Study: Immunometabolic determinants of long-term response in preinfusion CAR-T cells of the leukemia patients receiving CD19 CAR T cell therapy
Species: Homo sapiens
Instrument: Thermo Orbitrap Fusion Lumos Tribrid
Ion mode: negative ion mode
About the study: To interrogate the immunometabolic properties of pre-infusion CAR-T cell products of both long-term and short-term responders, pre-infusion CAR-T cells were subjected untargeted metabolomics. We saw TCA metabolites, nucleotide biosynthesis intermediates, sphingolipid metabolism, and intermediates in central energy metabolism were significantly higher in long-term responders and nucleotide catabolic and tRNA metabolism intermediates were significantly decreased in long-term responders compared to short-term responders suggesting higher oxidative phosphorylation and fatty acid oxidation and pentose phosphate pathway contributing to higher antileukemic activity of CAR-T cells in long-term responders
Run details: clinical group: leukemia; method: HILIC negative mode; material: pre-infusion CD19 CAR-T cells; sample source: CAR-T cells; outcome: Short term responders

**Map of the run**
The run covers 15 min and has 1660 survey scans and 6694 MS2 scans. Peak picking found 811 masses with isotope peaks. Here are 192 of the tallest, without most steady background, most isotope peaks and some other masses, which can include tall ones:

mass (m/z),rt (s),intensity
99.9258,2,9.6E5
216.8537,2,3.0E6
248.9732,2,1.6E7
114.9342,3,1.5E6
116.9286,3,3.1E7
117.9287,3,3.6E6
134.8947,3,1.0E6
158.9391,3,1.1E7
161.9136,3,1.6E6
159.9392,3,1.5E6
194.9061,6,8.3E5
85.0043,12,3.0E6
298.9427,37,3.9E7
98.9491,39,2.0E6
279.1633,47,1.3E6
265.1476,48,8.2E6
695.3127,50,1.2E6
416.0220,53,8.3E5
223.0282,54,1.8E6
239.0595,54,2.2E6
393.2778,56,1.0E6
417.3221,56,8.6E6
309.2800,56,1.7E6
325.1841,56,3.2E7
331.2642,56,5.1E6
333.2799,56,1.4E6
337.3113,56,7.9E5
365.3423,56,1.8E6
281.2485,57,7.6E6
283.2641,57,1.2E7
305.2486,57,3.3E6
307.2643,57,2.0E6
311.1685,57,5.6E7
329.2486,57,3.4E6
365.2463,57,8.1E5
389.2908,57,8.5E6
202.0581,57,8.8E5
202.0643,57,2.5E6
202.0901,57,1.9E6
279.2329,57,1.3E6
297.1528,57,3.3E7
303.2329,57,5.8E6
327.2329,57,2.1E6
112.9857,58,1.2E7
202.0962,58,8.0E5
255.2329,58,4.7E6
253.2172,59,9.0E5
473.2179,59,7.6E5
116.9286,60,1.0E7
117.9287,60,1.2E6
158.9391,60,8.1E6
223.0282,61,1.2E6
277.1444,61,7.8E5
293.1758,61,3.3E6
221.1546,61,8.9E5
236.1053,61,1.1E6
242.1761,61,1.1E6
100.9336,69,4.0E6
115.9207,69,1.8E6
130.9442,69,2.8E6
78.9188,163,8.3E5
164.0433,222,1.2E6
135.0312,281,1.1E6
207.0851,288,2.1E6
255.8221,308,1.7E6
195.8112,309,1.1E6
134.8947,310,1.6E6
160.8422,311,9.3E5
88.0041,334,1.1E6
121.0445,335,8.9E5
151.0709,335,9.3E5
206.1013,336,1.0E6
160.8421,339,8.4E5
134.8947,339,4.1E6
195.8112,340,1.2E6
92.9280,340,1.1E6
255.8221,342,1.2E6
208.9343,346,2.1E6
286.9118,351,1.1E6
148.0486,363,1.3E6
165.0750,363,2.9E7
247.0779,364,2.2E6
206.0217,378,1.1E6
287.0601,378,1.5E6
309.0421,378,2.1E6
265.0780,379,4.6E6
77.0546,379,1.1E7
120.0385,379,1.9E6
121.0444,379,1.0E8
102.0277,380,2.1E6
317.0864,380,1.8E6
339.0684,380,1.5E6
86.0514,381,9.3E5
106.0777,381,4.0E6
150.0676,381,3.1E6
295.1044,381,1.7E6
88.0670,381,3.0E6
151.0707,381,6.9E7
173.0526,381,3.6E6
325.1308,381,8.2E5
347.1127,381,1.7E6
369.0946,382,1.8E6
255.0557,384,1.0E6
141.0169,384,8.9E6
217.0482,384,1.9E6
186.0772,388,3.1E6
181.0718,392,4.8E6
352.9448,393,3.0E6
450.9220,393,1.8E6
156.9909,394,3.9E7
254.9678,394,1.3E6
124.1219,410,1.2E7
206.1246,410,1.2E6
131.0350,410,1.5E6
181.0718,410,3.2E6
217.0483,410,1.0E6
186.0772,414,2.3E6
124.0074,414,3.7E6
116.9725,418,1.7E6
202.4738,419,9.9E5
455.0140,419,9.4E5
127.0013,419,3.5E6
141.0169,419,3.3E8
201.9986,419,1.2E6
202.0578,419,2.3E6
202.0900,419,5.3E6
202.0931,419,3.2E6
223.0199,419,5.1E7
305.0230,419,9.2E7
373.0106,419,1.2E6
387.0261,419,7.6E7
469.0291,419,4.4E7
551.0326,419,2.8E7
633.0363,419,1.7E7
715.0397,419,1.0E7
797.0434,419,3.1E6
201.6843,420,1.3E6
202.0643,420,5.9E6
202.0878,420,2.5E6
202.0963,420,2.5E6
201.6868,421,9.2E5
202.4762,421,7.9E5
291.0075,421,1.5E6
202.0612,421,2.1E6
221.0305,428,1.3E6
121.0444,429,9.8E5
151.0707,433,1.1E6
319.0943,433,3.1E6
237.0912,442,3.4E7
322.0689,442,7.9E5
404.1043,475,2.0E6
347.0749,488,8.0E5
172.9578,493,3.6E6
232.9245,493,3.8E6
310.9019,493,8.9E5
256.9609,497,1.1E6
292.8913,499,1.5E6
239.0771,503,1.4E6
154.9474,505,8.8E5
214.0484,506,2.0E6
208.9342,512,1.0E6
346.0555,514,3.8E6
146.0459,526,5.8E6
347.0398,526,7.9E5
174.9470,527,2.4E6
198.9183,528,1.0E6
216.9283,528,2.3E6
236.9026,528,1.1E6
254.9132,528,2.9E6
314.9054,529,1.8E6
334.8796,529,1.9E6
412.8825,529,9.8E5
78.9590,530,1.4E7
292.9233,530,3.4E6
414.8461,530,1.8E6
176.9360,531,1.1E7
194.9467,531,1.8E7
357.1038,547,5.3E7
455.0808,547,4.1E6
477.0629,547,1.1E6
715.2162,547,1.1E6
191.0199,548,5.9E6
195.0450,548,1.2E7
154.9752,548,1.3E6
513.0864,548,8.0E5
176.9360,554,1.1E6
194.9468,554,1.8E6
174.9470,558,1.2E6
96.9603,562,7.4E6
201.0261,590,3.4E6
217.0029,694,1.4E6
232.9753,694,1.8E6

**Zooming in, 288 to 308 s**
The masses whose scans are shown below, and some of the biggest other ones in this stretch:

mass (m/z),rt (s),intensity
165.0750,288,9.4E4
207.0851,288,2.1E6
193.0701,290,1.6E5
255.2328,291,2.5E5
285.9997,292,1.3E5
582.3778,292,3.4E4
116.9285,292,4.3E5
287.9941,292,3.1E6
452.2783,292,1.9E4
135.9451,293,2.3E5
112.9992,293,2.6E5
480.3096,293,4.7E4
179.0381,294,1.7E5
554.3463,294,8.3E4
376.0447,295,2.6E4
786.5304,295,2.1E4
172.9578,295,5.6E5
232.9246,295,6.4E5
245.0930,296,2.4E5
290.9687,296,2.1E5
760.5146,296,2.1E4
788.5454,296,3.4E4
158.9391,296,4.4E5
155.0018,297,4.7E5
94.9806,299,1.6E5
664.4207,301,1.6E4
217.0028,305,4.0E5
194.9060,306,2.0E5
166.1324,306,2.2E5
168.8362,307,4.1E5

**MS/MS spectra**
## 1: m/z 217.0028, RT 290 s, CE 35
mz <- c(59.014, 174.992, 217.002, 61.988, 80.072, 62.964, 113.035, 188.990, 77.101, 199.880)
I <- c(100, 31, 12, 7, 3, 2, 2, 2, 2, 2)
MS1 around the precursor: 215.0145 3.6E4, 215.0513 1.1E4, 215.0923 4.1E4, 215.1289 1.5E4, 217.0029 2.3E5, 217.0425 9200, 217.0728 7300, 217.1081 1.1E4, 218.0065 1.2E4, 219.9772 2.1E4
Neutral losses: C2H2O to 174.992. Low-mass fragments fit 59.014 C2H3O2-. No confident formula. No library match.

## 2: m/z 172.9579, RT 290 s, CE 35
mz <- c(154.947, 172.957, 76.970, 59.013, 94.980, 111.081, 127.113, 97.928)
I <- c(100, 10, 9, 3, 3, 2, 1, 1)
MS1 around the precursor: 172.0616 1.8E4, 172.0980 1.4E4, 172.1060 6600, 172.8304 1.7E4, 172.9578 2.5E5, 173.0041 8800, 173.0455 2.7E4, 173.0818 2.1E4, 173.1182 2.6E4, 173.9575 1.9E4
Likely inorganic or metal-containing ion.

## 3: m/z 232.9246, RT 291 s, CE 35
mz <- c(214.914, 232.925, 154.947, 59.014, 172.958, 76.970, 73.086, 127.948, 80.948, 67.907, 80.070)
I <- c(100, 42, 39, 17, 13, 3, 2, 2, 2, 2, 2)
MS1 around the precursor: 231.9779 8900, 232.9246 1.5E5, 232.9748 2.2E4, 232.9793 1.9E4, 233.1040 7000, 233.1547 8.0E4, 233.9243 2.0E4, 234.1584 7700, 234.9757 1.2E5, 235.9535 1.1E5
Likely inorganic or metal-containing ion.

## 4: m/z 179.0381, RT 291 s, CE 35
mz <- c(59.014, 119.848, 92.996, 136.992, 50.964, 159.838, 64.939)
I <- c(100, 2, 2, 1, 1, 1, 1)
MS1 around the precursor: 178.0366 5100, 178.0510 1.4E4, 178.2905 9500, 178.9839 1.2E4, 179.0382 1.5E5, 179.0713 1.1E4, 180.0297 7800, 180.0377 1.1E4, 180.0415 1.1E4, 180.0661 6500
C6H11O4S-; most likely C6H12O4S as [M-H]-. No structure assigned.
Assigned peaks:
59.014 = C2H3O2- loss of C4H8O2S

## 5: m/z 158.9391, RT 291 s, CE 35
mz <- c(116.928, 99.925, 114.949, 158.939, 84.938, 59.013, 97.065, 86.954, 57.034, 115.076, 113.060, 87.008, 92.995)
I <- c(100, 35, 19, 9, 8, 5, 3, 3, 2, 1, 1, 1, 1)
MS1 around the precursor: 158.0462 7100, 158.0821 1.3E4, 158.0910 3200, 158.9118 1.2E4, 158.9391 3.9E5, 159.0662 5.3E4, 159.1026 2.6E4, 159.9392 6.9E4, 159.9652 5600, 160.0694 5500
Likely inorganic or metal-containing ion.

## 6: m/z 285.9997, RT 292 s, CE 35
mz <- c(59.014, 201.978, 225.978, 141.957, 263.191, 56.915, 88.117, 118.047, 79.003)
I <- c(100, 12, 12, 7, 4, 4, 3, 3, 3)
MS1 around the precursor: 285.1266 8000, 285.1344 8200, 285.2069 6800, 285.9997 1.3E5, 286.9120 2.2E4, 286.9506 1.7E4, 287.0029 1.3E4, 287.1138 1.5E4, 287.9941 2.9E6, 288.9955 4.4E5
Neutral losses: C2H4O2 to 225.978. Low-mass fragments fit 59.014 C2H3O2-. No confident formula. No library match.

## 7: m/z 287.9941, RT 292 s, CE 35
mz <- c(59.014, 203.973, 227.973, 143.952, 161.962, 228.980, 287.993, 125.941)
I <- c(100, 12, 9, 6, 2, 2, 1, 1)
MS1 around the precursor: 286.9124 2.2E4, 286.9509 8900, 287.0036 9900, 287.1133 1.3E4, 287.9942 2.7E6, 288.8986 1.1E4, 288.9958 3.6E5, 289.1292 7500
Low-mass fragments fit 59.014 C2H3O2-. Candidate ion formulas, none certain: C8H8N3O5P2-, score 0.14. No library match.

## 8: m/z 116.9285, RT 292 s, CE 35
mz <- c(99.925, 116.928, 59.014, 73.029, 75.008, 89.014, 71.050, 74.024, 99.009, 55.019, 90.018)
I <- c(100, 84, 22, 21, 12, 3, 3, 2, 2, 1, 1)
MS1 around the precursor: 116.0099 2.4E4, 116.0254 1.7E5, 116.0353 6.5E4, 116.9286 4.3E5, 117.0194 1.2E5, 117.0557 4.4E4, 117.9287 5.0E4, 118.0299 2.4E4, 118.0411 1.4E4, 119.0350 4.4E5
Likely inorganic or metal-containing ion. This scan alone may not settle the call.

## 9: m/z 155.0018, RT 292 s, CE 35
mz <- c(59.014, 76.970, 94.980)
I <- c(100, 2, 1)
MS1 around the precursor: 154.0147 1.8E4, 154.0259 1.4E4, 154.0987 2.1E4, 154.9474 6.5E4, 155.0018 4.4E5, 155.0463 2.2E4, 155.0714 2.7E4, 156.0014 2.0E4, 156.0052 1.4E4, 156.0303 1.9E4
Best ion formula, uncertain: C3H7O5S-. This spectrum alone may not be enough to confirm it.
Ranked candidates for C3H8O5S [M-H]-:
LLQ, O=S(=O)(O)CC(O)CO 0.45
2,2-dihydroxypropane-1-sulfonic acid, CC(O)(O)CS(=O)(=O)O 0.03
not listed 0.52
Assigned peaks:
59.014 = C2H3O2- loss of CH4O3S

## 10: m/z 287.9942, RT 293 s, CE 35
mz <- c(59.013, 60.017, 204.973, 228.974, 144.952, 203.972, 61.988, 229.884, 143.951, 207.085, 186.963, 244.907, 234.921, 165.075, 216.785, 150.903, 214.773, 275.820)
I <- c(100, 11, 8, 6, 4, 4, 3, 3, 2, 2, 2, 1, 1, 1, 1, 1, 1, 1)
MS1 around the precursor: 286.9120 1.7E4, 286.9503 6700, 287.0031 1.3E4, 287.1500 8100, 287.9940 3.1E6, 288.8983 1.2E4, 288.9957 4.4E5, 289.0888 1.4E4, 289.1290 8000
Low-mass fragments fit 59.013 C2H3O2-. Candidate ion formulas, none certain: C8H8N3O5P2-, score 0.11. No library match.

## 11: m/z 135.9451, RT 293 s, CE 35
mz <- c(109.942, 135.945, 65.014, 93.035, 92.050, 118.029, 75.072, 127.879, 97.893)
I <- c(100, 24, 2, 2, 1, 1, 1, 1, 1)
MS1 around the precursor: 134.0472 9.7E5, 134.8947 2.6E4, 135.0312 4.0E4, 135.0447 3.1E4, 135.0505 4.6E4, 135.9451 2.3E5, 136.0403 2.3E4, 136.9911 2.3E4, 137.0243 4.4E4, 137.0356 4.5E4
Likely inorganic or metal-containing ion.

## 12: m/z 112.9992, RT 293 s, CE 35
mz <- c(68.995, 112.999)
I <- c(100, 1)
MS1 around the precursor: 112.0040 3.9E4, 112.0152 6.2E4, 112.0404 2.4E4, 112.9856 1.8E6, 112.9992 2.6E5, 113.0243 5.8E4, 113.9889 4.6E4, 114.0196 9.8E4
Best ion formula, uncertain: C3HN2O3-. This scan alone may not settle the call. Some main peaks are unassigned, so the spectrum may be mixed. The spectrum may be mixed.

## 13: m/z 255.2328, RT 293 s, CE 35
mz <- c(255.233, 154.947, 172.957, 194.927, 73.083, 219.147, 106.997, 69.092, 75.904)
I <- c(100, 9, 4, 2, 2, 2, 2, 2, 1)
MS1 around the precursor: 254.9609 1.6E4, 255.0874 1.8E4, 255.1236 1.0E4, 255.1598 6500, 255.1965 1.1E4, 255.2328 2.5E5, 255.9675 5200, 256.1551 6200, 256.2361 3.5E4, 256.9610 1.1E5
Best ion formula, uncertain: C16H31O2-.

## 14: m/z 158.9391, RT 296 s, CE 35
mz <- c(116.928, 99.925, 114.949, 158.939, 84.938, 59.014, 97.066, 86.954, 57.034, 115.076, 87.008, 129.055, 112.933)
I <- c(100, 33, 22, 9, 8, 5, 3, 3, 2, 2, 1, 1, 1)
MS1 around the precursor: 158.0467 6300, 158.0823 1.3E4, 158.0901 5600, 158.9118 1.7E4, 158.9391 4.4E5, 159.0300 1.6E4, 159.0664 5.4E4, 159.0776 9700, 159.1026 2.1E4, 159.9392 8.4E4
Likely inorganic or metal-containing ion.

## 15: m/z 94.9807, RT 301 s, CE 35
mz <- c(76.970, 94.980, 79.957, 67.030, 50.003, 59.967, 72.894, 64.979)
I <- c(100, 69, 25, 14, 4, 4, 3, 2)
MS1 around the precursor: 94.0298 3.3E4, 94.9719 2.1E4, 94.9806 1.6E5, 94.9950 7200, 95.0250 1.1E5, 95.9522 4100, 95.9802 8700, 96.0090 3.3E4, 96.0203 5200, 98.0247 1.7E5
Likely inorganic or metal-containing ion.

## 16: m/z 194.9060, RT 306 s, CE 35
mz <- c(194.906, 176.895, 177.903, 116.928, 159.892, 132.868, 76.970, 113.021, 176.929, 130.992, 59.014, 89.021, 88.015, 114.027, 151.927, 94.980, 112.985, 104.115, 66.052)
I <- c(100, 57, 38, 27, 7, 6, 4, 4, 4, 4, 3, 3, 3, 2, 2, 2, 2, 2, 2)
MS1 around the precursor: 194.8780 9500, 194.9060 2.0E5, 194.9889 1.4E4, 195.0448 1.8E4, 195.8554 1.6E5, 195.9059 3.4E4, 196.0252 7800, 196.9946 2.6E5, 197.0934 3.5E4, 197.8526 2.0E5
Likely inorganic or metal-containing ion.

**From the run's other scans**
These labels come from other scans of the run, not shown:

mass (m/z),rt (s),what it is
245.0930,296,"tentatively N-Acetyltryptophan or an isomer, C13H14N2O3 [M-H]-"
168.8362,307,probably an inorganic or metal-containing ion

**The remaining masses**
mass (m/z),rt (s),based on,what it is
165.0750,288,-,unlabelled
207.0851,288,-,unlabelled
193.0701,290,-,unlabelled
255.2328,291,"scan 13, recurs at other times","tentatively C16H31O2- (perhaps background, or a peak's tail)"
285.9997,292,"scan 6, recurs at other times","unlabelled (perhaps background, or a peak's tail)"
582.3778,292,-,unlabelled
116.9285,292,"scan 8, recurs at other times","probably an inorganic or metal-containing ion (perhaps background, or a peak's tail)"
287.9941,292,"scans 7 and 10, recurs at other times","unlabelled (perhaps background, or a peak's tail)"
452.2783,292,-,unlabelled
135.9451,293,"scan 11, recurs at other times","probably an inorganic or metal-containing ion (perhaps background, or a peak's tail)"
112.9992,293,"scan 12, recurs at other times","tentatively C3HN2O3- (the spectrum may be mixed) (perhaps background, or a peak's tail)"
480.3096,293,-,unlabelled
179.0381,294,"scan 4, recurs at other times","probably C6H12O4S [M-H]- (perhaps background, or a peak's tail)"
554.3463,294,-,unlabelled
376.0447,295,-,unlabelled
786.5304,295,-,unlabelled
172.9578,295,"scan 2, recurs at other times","probably an inorganic or metal-containing ion (perhaps background, or a peak's tail)"
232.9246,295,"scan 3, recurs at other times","probably an inorganic or metal-containing ion (perhaps background, or a peak's tail)"
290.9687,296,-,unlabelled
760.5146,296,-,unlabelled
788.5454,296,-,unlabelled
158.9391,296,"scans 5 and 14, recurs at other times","probably an inorganic or metal-containing ion (perhaps background, or a peak's tail)"
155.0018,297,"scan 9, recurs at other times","tentatively C3H7O5S- (perhaps background, or a peak's tail)"
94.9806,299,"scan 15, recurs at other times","probably an inorganic or metal-containing ion (perhaps background, or a peak's tail)"
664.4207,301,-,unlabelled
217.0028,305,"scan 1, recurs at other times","unlabelled (perhaps background, or a peak's tail)"
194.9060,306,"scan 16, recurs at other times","probably an inorganic or metal-containing ion (perhaps background, or a peak's tail)"
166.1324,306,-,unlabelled